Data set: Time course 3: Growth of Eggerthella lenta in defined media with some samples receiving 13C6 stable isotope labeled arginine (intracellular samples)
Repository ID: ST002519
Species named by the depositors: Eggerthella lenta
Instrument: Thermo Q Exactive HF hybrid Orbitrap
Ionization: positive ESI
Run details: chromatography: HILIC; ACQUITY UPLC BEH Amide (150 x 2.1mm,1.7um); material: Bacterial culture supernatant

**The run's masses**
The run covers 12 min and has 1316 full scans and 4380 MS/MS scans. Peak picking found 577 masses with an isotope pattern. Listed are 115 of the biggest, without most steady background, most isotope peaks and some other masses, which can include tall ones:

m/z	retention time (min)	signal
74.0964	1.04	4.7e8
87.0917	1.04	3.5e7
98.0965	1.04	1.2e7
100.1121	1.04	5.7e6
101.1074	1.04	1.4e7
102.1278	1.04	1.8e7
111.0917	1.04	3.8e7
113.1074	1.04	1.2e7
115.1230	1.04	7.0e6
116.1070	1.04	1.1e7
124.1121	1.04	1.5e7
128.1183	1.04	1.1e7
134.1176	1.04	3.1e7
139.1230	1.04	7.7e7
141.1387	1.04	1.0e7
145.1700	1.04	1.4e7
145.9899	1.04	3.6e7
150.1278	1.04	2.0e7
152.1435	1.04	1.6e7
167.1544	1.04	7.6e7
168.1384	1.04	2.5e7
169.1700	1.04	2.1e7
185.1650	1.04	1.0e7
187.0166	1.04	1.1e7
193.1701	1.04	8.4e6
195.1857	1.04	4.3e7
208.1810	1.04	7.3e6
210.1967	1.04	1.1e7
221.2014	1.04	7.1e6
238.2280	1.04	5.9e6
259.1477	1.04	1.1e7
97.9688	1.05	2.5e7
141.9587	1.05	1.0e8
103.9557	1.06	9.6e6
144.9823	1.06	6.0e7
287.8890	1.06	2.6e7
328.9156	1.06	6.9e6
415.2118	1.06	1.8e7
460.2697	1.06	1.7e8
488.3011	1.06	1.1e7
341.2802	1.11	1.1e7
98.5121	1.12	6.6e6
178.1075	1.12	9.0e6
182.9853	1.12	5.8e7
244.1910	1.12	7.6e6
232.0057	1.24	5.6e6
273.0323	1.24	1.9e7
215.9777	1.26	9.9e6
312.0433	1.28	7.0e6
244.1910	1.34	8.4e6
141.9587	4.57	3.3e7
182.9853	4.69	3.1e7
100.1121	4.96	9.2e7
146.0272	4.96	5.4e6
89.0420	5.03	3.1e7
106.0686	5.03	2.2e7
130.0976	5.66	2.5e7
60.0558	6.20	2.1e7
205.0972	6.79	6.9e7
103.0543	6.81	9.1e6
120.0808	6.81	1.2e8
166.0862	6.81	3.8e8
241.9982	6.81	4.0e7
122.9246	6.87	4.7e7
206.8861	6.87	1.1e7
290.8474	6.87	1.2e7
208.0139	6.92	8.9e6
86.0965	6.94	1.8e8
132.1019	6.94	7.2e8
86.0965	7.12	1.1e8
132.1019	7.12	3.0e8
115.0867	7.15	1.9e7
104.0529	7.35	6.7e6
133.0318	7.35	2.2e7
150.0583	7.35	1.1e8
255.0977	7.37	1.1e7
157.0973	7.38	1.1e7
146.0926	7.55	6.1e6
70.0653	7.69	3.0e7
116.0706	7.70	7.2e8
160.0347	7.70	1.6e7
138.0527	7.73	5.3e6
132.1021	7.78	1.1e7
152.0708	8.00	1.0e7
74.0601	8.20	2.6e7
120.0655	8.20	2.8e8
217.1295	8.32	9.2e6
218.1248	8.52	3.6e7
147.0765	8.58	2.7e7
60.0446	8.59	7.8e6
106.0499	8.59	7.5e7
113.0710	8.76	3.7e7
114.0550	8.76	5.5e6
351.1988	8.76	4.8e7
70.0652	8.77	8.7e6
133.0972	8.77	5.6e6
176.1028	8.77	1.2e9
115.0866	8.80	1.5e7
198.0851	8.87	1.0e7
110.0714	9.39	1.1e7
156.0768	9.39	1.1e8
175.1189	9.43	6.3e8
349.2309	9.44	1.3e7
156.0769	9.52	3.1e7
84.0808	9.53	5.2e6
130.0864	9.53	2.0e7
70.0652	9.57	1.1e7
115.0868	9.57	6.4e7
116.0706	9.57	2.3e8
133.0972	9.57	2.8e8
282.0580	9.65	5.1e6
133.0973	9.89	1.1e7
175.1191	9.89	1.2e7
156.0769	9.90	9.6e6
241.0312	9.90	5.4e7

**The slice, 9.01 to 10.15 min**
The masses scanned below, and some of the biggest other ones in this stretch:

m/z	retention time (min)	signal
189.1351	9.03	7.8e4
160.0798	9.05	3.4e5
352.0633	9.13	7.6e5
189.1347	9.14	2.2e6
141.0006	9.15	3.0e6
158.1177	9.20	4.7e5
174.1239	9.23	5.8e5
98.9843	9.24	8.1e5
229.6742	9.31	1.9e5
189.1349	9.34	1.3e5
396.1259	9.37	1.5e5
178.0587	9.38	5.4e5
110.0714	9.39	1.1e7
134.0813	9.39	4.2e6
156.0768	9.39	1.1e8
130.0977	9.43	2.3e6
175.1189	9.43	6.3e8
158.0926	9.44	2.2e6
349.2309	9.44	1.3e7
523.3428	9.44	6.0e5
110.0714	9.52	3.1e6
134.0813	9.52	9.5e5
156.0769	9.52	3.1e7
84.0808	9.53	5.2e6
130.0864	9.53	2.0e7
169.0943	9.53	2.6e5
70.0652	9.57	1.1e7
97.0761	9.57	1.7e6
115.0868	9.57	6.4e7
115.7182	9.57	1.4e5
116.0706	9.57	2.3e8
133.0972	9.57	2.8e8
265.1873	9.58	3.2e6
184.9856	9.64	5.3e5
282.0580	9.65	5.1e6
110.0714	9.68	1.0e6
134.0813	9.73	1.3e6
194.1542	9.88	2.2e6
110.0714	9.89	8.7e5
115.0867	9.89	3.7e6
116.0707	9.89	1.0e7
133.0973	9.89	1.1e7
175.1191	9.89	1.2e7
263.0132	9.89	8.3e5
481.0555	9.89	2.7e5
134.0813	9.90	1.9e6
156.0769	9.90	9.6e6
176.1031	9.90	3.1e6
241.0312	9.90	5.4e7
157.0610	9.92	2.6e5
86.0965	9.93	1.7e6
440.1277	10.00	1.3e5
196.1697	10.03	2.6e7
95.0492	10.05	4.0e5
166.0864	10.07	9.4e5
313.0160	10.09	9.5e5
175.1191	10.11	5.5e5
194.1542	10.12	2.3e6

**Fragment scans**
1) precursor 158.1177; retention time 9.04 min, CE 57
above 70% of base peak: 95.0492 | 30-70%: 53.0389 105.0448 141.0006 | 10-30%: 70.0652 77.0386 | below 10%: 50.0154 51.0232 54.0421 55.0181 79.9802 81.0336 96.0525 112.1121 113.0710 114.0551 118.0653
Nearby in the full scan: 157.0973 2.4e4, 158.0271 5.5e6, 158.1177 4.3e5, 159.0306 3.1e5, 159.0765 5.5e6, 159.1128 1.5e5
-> Ion C8H16NO2+, likely [M+H]+ of C8H15NO2; structure open. (p = 0.72) The spectrum may be mixed.
Fragment ions:
- 51.0232 C4H3+
- 53.0389 C4H5+ (loss of C4H11NO2)
- 70.0652 C4H8N+ (loss of C4H8O2)
- 77.0386 C6H5+
- 81.0336 C5H5O+
- 95.0492 C6H7O+

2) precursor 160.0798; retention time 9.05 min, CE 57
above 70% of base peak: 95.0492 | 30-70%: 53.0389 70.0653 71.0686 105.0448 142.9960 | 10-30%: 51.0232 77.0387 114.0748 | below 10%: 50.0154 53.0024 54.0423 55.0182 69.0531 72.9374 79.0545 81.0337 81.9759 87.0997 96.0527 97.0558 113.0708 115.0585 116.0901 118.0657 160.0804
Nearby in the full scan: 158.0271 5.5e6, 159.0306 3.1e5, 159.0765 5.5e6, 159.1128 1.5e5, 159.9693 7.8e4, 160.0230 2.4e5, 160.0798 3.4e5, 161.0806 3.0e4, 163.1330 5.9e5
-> The ion is C6H11N2O3+. What was isolated is the M+1 isotope of that ion. The spectrum may be mixed.

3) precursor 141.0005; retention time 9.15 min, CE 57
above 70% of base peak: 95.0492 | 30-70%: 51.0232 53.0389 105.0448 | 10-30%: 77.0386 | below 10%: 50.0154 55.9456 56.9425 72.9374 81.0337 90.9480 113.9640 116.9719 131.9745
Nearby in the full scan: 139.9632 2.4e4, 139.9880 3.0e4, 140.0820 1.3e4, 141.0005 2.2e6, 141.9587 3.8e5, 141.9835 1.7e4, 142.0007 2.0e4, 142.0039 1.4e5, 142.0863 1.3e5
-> The ion is C6H5O2S+. Some main peaks are unassigned, so the spectrum may be mixed.

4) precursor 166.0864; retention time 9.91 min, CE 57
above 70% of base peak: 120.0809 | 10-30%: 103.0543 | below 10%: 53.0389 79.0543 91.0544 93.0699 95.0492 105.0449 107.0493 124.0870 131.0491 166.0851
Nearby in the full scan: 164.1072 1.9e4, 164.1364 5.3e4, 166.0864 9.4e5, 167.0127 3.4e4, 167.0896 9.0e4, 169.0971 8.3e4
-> C9H11NO2, seen as [M+H]+. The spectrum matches Phenylalanine, NC(Cc1ccccc1)C(=O)O (MSI level 2). Class: Organic acids and derivatives > Carboxylic acids and derivatives.
Fragment ions:
- 53.0389 C4H5+ (loss of C5H7NO2)
- 79.0543 C6H7+ (loss of C3H5NO2)
- 91.0544 C7H7+ benzyl/tropylium
- 93.0699 C7H9+ (loss of C2H3NO2)
- 95.0492 C6H7O+ (loss of C3H5NO)
- 103.0543 C8H7+ (loss of CH5NO2)
- 107.0493 C7H7O+ (loss of C2H5NO)
- 120.0809 C8H10N+ phenylalanine immonium
- 166.0851 C9H12NO2+ (precursor)

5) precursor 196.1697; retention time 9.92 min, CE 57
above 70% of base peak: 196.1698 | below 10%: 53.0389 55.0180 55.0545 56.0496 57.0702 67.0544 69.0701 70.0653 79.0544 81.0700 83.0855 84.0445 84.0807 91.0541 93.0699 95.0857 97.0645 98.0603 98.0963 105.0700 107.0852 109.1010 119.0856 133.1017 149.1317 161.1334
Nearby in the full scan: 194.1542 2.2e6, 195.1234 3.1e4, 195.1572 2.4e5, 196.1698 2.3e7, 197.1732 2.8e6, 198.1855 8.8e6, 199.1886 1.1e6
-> Ion C12H22NO+, likely [M+H]+ of C12H21NO; structure open. (p = 0.74).
Fragment ions:
- 53.0389 C4H5+ (loss of C8H17NO)
- 55.0180 C3H3O+ (loss of C9H19N)
- 55.0545 C4H7+ (loss of C8H15NO)
- 56.0496 C3H6N+ (loss of C9H16O)
- 57.0702 C4H9+ (loss of C8H13NO)
- 67.0544 C5H7+ (loss of C7H15NO)
- 69.0701 C5H9+ (loss of C7H13NO)
- 70.0653 C4H8N+ (loss of C8H14O)
- 79.0544 C6H7+ (loss of C6H15NO)
- 81.0700 C6H9+ (loss of C6H13NO)
- 83.0855 C6H11+ (loss of C6H11NO)
- 84.0445 C4H6NO+ (loss of C8H16)
- 84.0807 C5H10N+ (loss of C7H12O)
- 91.0541 C7H7+
- 93.0699 C7H9+ (loss of C5H13NO)
- 95.0857 C7H11+ (loss of C5H11NO)
- 97.0645 C6H9O+ (loss of C6H13N)
- 98.0603 C5H8NO+ (loss of C7H14)
- 98.0963 C6H12N+ (loss of C6H10O)
- 105.0700 C8H9+
- 107.0852 C8H11+ (loss of C4H11NO)
- 109.1010 C8H13+ (loss of C4H9NO)
- 119.0856 C9H11+
- 133.1017 C10H13+
- 149.1317 C11H17+ (loss of CH5NO)
- 161.1334 C12H17+ (loss of H2O + NH3)
- 196.1698 C12H22NO+ (precursor)
Ranked candidates for C12H21NO [M+H]+:
- 5-[(E)-oct-1-enyl]pyrrolidin-2-one, CCCCCCC=CC1CCC(=O)N1 (0.16)
- something else (0.84)

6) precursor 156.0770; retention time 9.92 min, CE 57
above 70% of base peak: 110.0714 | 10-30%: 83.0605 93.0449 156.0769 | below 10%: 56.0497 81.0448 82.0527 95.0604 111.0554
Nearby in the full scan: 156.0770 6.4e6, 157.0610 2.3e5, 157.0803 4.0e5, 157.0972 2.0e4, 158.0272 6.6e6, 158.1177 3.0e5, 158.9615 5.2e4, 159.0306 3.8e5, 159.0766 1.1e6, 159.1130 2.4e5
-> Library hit: histidine; C6H9N3O2; [M+H]+; c1nc[nH]c1CC(N)C(=O)O. (Carboxylic acids and derivatives).
Fragment ions:
- 56.0497 C3H6N+ (loss of C3H4N2O2)
- 81.0448 C4H5N2+ (loss of C2H5NO2)
- 83.0605 C4H7N2+ (loss of C2H3NO2)
- 93.0449 C5H5N2+ (loss of CH5NO2)
- 95.0604 C5H7N2+ (loss of CH3NO2)
- 110.0714 C5H8N3+ histidine immonium
- 111.0554 C5H7N2O+ (loss of CH3NO)
- 156.0769 C6H10N3O2+ (precursor)

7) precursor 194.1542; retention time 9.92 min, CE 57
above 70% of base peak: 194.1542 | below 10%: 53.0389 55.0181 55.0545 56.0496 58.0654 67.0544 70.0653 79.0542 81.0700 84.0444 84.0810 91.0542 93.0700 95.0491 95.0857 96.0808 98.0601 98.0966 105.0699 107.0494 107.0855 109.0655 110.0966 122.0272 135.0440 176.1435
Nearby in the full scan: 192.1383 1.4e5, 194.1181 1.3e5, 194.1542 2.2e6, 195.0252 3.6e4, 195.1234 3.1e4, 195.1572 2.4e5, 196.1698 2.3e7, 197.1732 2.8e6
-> Ion C12H20NO+, likely [M+H]+ of C12H19NO; structure open. (p = 0.85).
Fragment ions:
- 53.0389 C4H5+ (loss of C8H15NO)
- 55.0181 C3H3O+ (loss of C9H17N)
- 55.0545 C4H7+ (loss of C8H13NO)
- 56.0496 C3H6N+ (loss of C9H14O)
- 58.0654 C3H8N+ (loss of C9H12O)
- 67.0544 C5H7+ (loss of C7H13NO)
- 70.0653 C4H8N+ (loss of C8H12O)
- 79.0542 C6H7+ (loss of C6H13NO)
- 81.0700 C6H9+ (loss of C6H11NO)
- 84.0444 C4H6NO+ (loss of C8H14)
- 84.0810 C5H10N+ (loss of C7H10O)
- 91.0542 C7H7+ (loss of C5H13NO)
- 93.0700 C7H9+ (loss of C5H11NO)
- 95.0491 C6H7O+ (loss of C6H13N)
- 95.0857 C7H11+ (loss of C5H9NO)
- 96.0808 C6H10N+ (loss of C6H10O)
- 98.0601 C5H8NO+ (loss of C7H12)
- 98.0966 C6H12N+ (loss of C6H8O)
- 105.0699 C8H9+ (loss of C4H11NO)
- 107.0494 C7H7O+ (loss of C5H13N)
- 107.0855 C8H11+ (loss of C4H9NO)
- 109.0655 C7H9O+ (loss of C5H11N)
- 110.0966 C7H12N+ (loss of C5H8O)
- 176.1435 C12H18N+ (loss of H2O)
- 194.1542 C12H20NO+ (precursor)
Ranked candidates for C12H19NO [M+H]+:
- 1-azatricyclo[7.3.1.05,13]tridecan-2-one, O=C1CCC2CCCC3CCCN1C32 (0.15)
- 4-methyl-9-azatricyclo[7.3.0.03,5]dodecan-8-one, CC1C2CCC(=O)N3CCCC3CC12 (0.06)
- C=CCC1CCCC(=O)N2CCCC12 (0.05)
- something else (0.74)

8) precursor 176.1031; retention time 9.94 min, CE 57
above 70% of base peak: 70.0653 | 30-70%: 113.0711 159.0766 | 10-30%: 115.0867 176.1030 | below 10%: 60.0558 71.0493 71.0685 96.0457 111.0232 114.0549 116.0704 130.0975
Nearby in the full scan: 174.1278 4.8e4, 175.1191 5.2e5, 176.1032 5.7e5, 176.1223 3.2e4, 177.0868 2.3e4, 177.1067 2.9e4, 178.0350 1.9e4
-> [M+H]+, C6H13N3O3, NC(=O)NCCCC(N)C(=O)O, Citrulline [level 2]. Compound class: Organic acids and derivatives > Carboxylic acids and derivatives.
Fragment ions:
- 70.0653 C4H8N+ (loss of C2H6N2O3)
- 113.0711 C5H9N2O+ (loss of CH5NO2)
- 114.0549 C5H8NO2+ (loss of CH6N2O)
- 115.0867 C5H11N2O+ (loss of CH3NO2)
- 116.0704 C5H10NO2+ (loss of CH4N2O)
- 159.0766 C6H11N2O3+ (loss of NH3)
- 176.1030 C6H14N3O3+ (precursor)

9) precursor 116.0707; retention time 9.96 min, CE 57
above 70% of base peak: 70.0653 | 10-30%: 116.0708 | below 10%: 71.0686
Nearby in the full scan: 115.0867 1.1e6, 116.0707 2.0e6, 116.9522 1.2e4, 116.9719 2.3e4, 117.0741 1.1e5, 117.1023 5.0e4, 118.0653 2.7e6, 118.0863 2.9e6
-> The ion is C5H10NO2+. (p = 1.00). Likely class: Carboxylic acids and derivatives. May be an in-source fragment.
Fragment ions:
- 70.0653 C4H8N+ (loss of CH2O2)
- 116.0708 C5H10NO2+ (precursor)

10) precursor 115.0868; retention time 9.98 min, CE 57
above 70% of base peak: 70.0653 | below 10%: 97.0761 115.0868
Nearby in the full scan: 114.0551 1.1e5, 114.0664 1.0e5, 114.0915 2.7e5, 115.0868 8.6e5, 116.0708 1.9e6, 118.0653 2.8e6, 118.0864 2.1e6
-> The ion is C5H11N2O+. (p = 1.00). Likely class: Carboxylic acids and derivatives. May be an in-source fragment.
Fragment ions:
- 70.0653 C4H8N+ (loss of CH3NO)
- 97.0761 C5H9N2+ (loss of H2O)
- 115.0868 C5H11N2O+ (precursor)

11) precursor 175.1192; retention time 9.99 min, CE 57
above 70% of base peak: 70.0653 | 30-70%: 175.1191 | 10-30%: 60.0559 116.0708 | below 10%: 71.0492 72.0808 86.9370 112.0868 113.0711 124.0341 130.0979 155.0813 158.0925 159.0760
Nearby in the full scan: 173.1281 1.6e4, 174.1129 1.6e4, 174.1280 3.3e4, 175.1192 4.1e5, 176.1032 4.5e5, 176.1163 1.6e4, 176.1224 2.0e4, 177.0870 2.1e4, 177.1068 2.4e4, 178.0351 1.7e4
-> Arginine, C6H14N4O2, [M+H]+, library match (level 2). SMILES N=C(N)NCCCC(N)C(=O)O. Belongs to Organic acids and derivatives > Carboxylic acids and derivatives.
Fragment ions:
- 70.0653 C4H8N+ (loss of C2H7N3O2)
- 71.0492 C4H7O+ (loss of C2H8N4O)
- 72.0808 C4H10N+ (loss of C2H5N3O2)
- 112.0868 C5H10N3+ (loss of CH5NO2)
- 116.0708 C5H10NO2+ (loss of CH5N3)
- 130.0979 C5H12N3O+ (loss of CH3NO)
- 158.0925 C6H12N3O2+ (loss of NH3)
- 175.1191 C6H15N4O2+ (precursor)

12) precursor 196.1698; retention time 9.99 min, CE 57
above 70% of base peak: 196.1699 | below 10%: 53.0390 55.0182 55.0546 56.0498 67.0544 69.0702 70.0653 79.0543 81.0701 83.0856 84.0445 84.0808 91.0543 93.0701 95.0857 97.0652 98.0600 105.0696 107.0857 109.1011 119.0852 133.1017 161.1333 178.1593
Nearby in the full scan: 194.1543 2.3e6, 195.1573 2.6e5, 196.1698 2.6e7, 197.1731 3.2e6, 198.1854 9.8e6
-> Ion C12H22NO+, likely [M+H]+ of C12H21NO; structure open. (p = 0.75).
Fragment ions:
- 53.0390 C4H5+ (loss of C8H17NO)
- 55.0182 C3H3O+ (loss of C9H19N)
- 55.0546 C4H7+ (loss of C8H15NO)
- 56.0498 C3H6N+ (loss of C9H16O)
- 67.0544 C5H7+ (loss of C7H15NO)
- 69.0702 C5H9+ (loss of C7H13NO)
- 70.0653 C4H8N+ (loss of C8H14O)
- 79.0543 C6H7+ (loss of C6H15NO)
- 81.0701 C6H9+ (loss of C6H13NO)
- 83.0856 C6H11+ (loss of C6H11NO)
- 84.0445 C4H6NO+ (loss of C8H16)
- 84.0808 C5H10N+ (loss of C7H12O)
- 91.0543 C7H7+
- 93.0701 C7H9+ (loss of C5H13NO)
- 95.0857 C7H11+ (loss of C5H11NO)
- 97.0652 C6H9O+ (loss of C6H13N)
- 98.0600 C5H8NO+ (loss of C7H14)
- 105.0696 C8H9+
- 107.0857 C8H11+ (loss of C4H11NO)
- 109.1011 C8H13+ (loss of C4H9NO)
- 119.0852 C9H11+
- 133.1017 C10H13+
- 161.1333 C12H17+ (loss of H2O + NH3)
- 178.1593 C12H20N+ (loss of H2O)
- 196.1699 C12H22NO+ (precursor)
Ranked candidates for C12H21NO [M+H]+:
- 5-[(E)-oct-1-enyl]pyrrolidin-2-one, CCCCCCC=CC1CCC(=O)N1 (0.16)
- something else (0.84)

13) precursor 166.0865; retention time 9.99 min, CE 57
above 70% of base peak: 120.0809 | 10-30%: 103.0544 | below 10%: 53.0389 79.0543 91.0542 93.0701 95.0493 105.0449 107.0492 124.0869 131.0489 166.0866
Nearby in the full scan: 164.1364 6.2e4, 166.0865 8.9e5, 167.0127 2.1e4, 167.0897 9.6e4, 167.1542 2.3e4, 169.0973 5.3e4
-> Putatively Phenylalanine (C9H11NO2, [M+H]+): NC(Cc1ccccc1)C(=O)O. Class: Organic acids and derivatives / Carboxylic acids and derivatives.
Fragment ions:
- 79.0543 C6H7+ (loss of C3H5NO2)
- 91.0542 C7H7+ (loss of C2H5NO2)
- 93.0701 C7H9+ (loss of C2H3NO2)
- 103.0544 C8H7+ (loss of CH5NO2)
- 107.0492 C7H7O+ (loss of C2H5NO)
- 120.0809 C8H10N+ (loss of CH2O2)
- 131.0489 C9H7O+ (loss of H2O + NH3)
- 166.0866 C9H12NO2+ (precursor)

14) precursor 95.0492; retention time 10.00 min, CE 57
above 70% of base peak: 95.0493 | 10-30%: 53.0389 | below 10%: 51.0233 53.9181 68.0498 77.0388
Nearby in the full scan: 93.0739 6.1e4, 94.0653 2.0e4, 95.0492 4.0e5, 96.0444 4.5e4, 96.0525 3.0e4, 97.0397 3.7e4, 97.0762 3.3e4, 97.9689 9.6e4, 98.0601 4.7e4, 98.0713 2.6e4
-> The ion is C6H7O+. (p = 1.00).
Fragment ions:
- 51.0233 C4H3+ (loss of C2H4O)
- 53.0389 C4H5+ (loss of C2H2O)
- 77.0388 C6H5+ (loss of H2O)
- 95.0493 C6H7O+ (precursor)

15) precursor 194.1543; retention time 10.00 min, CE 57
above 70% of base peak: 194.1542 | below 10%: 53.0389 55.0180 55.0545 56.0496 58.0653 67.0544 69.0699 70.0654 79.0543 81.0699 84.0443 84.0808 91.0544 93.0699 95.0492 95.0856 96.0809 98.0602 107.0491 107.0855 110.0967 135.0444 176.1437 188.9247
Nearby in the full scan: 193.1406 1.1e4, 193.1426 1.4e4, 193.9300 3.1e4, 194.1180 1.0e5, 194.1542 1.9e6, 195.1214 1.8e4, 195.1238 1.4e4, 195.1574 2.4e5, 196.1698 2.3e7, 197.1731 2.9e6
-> Ion C12H20NO+, likely [M+H]+ of C12H19NO; structure open. (p = 0.85).
Fragment ions:
- 53.0389 C4H5+ (loss of C8H15NO)
- 55.0180 C3H3O+ (loss of C9H17N)
- 55.0545 C4H7+ (loss of C8H13NO)
- 56.0496 C3H6N+ (loss of C9H14O)
- 58.0653 C3H8N+ (loss of C9H12O)
- 67.0544 C5H7+ (loss of C7H13NO)
- 69.0699 C5H9+ (loss of C7H11NO)
- 70.0654 C4H8N+ (loss of C8H12O)
- 79.0543 C6H7+ (loss of C6H13NO)
- 81.0699 C6H9+ (loss of C6H11NO)
- 84.0443 C4H6NO+ (loss of C8H14)
- 84.0808 C5H10N+ (loss of C7H10O)
- 91.0544 C7H7+ (loss of C5H13NO)
- 93.0699 C7H9+ (loss of C5H11NO)
- 95.0492 C6H7O+ (loss of C6H13N)
- 95.0856 C7H11+ (loss of C5H9NO)
- 96.0809 C6H10N+ (loss of C6H10O)
- 98.0602 C5H8NO+ (loss of C7H12)
- 107.0491 C7H7O+ (loss of C5H13N)
- 107.0855 C8H11+ (loss of C4H9NO)
- 110.0967 C7H12N+ (loss of C5H8O)
- 176.1437 C12H18N+ (loss of H2O)
- 194.1542 C12H20NO+ (precursor)
Ranked candidates for C12H19NO [M+H]+:
- 1-azatricyclo[7.3.1.05,13]tridecan-2-one, O=C1CCC2CCCC3CCCN1C32 (0.15)
- 4-methyl-9-azatricyclo[7.3.0.03,5]dodecan-8-one, CC1C2CCC(=O)N3CCCC3CC12 (0.06)
- C=CCC1CCCC(=O)N2CCCC12 (0.05)
- something else (0.74)

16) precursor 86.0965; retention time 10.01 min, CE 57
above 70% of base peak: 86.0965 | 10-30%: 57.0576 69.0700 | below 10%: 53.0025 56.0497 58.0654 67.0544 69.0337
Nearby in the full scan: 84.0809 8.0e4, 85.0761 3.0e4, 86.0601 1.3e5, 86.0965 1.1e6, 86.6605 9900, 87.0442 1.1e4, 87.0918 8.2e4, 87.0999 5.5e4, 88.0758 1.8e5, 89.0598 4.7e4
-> The ion is C5H12N+. (p = 1.00).
Fragment ions:
- 56.0497 C3H6N+ (loss of C2H6)
- 58.0654 C3H8N+ (loss of C2H4)
- 69.0700 C5H9+ (loss of NH3)
- 86.0965 C5H12N+ (precursor)

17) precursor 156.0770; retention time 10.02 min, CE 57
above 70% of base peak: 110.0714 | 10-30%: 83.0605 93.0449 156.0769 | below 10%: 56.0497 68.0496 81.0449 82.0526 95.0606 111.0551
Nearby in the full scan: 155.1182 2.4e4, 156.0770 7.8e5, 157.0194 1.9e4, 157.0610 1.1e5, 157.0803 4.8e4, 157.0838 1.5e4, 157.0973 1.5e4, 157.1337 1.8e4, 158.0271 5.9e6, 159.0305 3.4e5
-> Neutral formula C6H9N3O2 ([M+H]+); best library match histidine, SMILES NC(Cc1cnc[nH]1)C(=O)O. (Organic acids and derivatives / Carboxylic acids and derivatives).
Fragment ions:
- 56.0497 C3H6N+ (loss of C3H4N2O2)
- 68.0496 C4H6N+ (loss of C2H4N2O2)
- 81.0449 C4H5N2+ (loss of C2H5NO2)
- 83.0605 C4H7N2+ (loss of C2H3NO2)
- 93.0449 C5H5N2+ (loss of CH5NO2)
- 95.0606 C5H7N2+ (loss of CH3NO2)
- 110.0714 C5H8N3+ histidine immonium
- 111.0551 C5H7N2O+ (loss of CH3NO)
- 156.0769 C6H10N3O2+ (precursor)

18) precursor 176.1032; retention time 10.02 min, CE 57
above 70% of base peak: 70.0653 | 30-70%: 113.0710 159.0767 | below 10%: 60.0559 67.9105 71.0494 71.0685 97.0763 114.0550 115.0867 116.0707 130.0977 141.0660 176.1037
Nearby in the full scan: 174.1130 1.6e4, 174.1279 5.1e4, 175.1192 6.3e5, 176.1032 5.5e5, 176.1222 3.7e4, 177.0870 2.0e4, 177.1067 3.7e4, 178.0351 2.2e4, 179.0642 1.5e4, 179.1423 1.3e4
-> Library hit: Citrulline; C6H13N3O3; [M+H]+; NC(=O)NCCCC(N)C(=O)O. Belongs to Carboxylic acids and derivatives.
Fragment ions:
- 70.0653 C4H8N+ (loss of C2H6N2O3)
- 113.0710 C5H9N2O+ (loss of CH5NO2)
- 114.0550 C5H8NO2+ (loss of CH6N2O)
- 115.0867 C5H11N2O+ (loss of CH3NO2)
- 116.0707 C5H10NO2+ (loss of CH4N2O)
- 159.0767 C6H11N2O3+ (loss of NH3)
- 176.1037 C6H14N3O3+ (precursor)

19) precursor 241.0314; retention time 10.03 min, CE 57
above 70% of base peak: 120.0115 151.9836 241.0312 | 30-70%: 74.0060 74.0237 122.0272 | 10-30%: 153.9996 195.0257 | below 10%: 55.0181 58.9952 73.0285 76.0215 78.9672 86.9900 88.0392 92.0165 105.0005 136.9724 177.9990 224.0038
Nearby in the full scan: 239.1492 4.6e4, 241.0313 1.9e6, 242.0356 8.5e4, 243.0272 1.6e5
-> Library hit: Cystine; C6H12N2O4S2; [M+H]+; NC(CSSCC(N)C(=O)O)C(=O)O. (Organic acids and derivatives / Carboxylic acids and derivatives).
Fragment ions:
- 55.0181 C3H3O+ (loss of C3H10N2O3S2)
- 58.9952 C2H3S+ (loss of C4H10N2O4S)
- 73.0285 C3H5O2+ (loss of C3H8N2O2S2)
- 74.0060 C2H4NS+ (loss of C4H9NO4S)
- 74.0237 C2H4NO2+ (loss of C4H9NO2S2)
- 76.0215 C2H6NS+ (loss of C4H7NO4S)
- 78.9672 CH3S2+ (loss of C5H10N2O4)
- 86.9900 C3H3OS+ (loss of C3H10N2O3S)
- 88.0392 C3H6NO2+ (loss of C3H7NO2S2)
- 92.0165 C2H6NOS+ (loss of C4H7NO3S)
- 105.0005 C3H5O2S+ (loss of C3H8N2O2S)
- 120.0115 C3H6NO2S+ (loss of C3H7NO2S)
- 122.0272 C3H8NO2S+ (loss of C3H5NO2S)
- 136.9724 C3H5O2S2+ (loss of C3H8N2O2)
- 151.9836 C3H6NO2S2+ (loss of C3H7NO2)
- 153.9996 C3H8NO2S2+ (loss of C3H5NO2)
- 177.9990 C5H8NO2S2+ (loss of CH5NO2)
- 195.0257 C5H11N2O2S2+ (loss of CH2O2)
- 224.0038 C6H10NO4S2+ (loss of NH3)
- 241.0312 C6H13N2O4S2+ (precursor)

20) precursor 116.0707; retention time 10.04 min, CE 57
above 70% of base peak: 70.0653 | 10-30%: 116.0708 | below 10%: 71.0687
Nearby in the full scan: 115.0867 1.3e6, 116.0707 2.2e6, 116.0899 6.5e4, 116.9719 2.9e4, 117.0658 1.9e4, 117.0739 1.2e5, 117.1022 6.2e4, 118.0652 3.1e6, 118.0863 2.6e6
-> The ion is C5H10NO2+. (p = 1.00). Likely class: Carboxylic acids and derivatives. May be an in-source fragment.
Fragment ions:
- 70.0653 C4H8N+ (loss of CH2O2)
- 116.0708 C5H10NO2+ (precursor)

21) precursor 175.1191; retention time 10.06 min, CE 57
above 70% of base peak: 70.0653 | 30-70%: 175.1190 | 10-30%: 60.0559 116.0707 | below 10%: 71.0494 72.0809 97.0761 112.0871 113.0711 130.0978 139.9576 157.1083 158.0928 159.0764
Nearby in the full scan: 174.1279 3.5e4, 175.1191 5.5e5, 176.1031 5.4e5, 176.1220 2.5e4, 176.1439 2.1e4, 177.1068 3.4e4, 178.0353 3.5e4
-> [M+H]+, C6H14N4O2, N=C(N)NCCCC(N)C(=O)O, Arginine [level 2]. Belongs to Organic acids and derivatives / Carboxylic acids and derivatives.
Fragment ions:
- 70.0653 C4H8N+ (loss of C2H7N3O2)
- 71.0494 C4H7O+ (loss of C2H8N4O)
- 72.0809 C4H10N+ (loss of C2H5N3O2)
- 112.0871 C5H10N3+ (loss of CH5NO2)
- 116.0707 C5H10NO2+ (loss of CH5N3)
- 130.0978 C5H12N3O+ (loss of CH3NO)
- 158.0928 C6H12N3O2+ (loss of NH3)
- 175.1190 C6H15N4O2+ (precursor)

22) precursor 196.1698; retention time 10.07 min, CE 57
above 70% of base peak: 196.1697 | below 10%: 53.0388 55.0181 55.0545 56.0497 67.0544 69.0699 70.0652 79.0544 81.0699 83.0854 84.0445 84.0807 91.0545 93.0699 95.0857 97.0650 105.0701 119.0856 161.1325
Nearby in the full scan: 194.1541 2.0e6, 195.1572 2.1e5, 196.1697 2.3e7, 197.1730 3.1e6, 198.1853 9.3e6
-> Ion C12H22NO+, likely [M+H]+ of C12H21NO; structure open. (p = 0.75).
Fragment ions:
- 53.0388 C4H5+ (loss of C8H17NO)
- 55.0181 C3H3O+ (loss of C9H19N)
- 55.0545 C4H7+ (loss of C8H15NO)
- 56.0497 C3H6N+ (loss of C9H16O)
- 67.0544 C5H7+ (loss of C7H15NO)
- 69.0699 C5H9+ (loss of C7H13NO)
- 70.0652 C4H8N+ (loss of C8H14O)
- 79.0544 C6H7+ (loss of C6H15NO)
- 81.0699 C6H9+ (loss of C6H13NO)
- 83.0854 C6H11+ (loss of C6H11NO)
- 84.0445 C4H6NO+ (loss of C8H16)
- 84.0807 C5H10N+ (loss of C7H12O)
- 91.0545 C7H7+
- 93.0699 C7H9+ (loss of C5H13NO)
- 95.0857 C7H11+ (loss of C5H11NO)
- 97.0650 C6H9O+ (loss of C6H13N)
- 105.0701 C8H9+
- 119.0856 C9H11+
- 161.1325 C12H17+ (loss of H2O + NH3)
- 196.1697 C12H22NO+ (precursor)
Ranked candidates for C12H21NO [M+H]+:
- 5-[(E)-oct-1-enyl]pyrrolidin-2-one, CCCCCCC=CC1CCC(=O)N1 (0.17)
- something else (0.83)

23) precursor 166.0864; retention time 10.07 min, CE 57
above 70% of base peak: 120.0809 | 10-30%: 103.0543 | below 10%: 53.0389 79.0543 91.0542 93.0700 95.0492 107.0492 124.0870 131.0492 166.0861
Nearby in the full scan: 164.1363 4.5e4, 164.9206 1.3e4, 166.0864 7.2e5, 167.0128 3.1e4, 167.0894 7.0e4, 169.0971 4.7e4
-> Neutral formula C9H11NO2 ([M+H]+); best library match Phenylalanine, SMILES NC(Cc1ccccc1)C(=O)O. (Organic acids and derivatives / Carboxylic acids and derivatives).
Fragment ions:
- 53.0389 C4H5+ (loss of C5H7NO2)
- 79.0543 C6H7+ (loss of C3H5NO2)
- 91.0542 C7H7+ (loss of C2H5NO2)
- 93.0700 C7H9+ (loss of C2H3NO2)
- 95.0492 C6H7O+ (loss of C3H5NO)
- 103.0543 C8H7+ (loss of CH5NO2)
- 107.0492 C7H7O+ (loss of C2H5NO)
- 120.0809 C8H10N+ (loss of CH2O2)
- 166.0861 C9H12NO2+ (precursor)

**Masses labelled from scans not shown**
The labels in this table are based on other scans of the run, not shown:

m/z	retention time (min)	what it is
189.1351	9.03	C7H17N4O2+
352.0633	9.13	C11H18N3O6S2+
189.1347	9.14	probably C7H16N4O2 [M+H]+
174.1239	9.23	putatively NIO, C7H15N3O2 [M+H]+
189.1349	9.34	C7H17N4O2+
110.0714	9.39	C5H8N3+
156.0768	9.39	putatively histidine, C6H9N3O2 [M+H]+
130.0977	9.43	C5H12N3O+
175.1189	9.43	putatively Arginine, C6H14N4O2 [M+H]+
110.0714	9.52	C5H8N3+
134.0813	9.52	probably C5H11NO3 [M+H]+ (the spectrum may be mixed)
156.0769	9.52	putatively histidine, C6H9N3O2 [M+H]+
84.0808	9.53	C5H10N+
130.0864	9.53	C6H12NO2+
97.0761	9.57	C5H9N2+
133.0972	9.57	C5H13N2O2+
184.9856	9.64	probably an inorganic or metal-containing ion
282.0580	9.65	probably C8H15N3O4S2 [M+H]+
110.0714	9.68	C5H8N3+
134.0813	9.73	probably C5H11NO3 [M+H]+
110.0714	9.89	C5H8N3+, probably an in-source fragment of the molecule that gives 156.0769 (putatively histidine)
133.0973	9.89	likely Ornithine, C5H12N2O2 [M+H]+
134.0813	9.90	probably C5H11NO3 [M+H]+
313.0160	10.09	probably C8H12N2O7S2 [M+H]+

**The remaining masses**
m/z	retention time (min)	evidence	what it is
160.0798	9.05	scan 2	perhaps an isotope peak of C6H11N2O3+
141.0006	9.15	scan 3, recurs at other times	probably C6H5O2S+ (the spectrum may be mixed) (perhaps background, or a peak's tail)
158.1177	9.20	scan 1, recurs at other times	probably C8H15NO2 [M+H]+ (the spectrum may be mixed) (perhaps background, or a peak's tail)
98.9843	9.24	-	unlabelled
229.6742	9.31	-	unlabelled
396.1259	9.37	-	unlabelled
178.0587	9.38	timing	probably [M+Na]+ of the molecule that gives 156.0768 (putatively histidine)
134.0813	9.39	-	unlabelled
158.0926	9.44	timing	probably [M+H-NH3]+ of the molecule that gives 175.1189 (putatively Arginine)
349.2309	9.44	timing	probably [2M+H]+ of the molecule that gives 175.1189 (putatively Arginine)
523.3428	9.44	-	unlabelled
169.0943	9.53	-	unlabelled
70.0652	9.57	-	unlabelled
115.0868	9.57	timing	probably [M+H-H2O]+ of the molecule that gives 133.0972 (C5H12N2O2)
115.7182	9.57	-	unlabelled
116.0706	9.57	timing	probably [M+H-NH3]+ of the molecule that gives 133.0972 (C5H12N2O2)
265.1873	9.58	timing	probably [2M+H]+ of the molecule that gives 133.0972 (C5H12N2O2)
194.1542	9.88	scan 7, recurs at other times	probably C12H19NO [M+H]+ (perhaps background, or a peak's tail)
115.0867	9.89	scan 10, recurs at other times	C5H11N2O+ (perhaps background, or a peak's tail)
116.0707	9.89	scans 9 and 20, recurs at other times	C5H10NO2+ (perhaps background, or a peak's tail)
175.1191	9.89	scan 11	putatively Arginine, C6H14N4O2 [M+H]+
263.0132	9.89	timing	probably [M+Na]+ of the molecule that gives 241.0312 (putatively Cystine)
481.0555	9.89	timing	probably [2M+H]+ of the molecule that gives 241.0312 (putatively Cystine)
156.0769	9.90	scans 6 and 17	putatively histidine, C6H9N3O2 [M+H]+
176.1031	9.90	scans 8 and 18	putatively Citrulline, C6H13N3O3 [M+H]+
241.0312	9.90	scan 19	putatively Cystine, C6H12N2O4S2 [M+H]+
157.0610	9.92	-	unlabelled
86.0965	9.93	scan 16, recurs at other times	C5H12N+ (perhaps background, or a peak's tail)
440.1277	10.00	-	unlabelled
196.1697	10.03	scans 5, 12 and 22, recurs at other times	probably C12H21NO [M+H]+ (perhaps background, or a peak's tail)
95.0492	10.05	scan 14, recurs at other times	C6H7O+ (perhaps background, or a peak's tail)
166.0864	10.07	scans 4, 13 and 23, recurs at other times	putatively Phenylalanine, C9H11NO2 [M+H]+ (perhaps background, or a peak's tail)
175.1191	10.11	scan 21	putatively Arginine, C6H14N4O2 [M+H]+
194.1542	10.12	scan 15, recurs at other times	probably C12H19NO [M+H]+ (perhaps background, or a peak's tail)

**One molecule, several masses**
- At 9.39 min, 2 masses probably come from one molecule, putatively histidine (C6H9N3O2): 156.0768 [M+H]+ and 178.0587 [M+Na]+.
- At 9.43 min, 3 masses probably come from one molecule, putatively Arginine (C6H14N4O2): 175.1189 [M+H]+, 349.2309 [2M+H]+ and 158.0926 [M+H-NH3]+.
- At 9.57 min, 4 masses probably come from one molecule, C5H12N2O2: 133.0972 [M+H]+, 115.0868 [M+H-H2O]+, 265.1873 [2M+H]+ and 116.0706 [M+H-NH3]+.
- At 9.90 min, 3 masses probably come from one molecule, putatively Cystine (C6H12N2O4S2): 241.0312 [M+H]+, 263.0132 [M+Na]+ and 481.0555 [2M+H]+.
- At 9.90 min, 2 masses probably come from one molecule, putatively histidine (C6H9N3O2): 156.0769 [M+H]+ and 110.0714 fragment.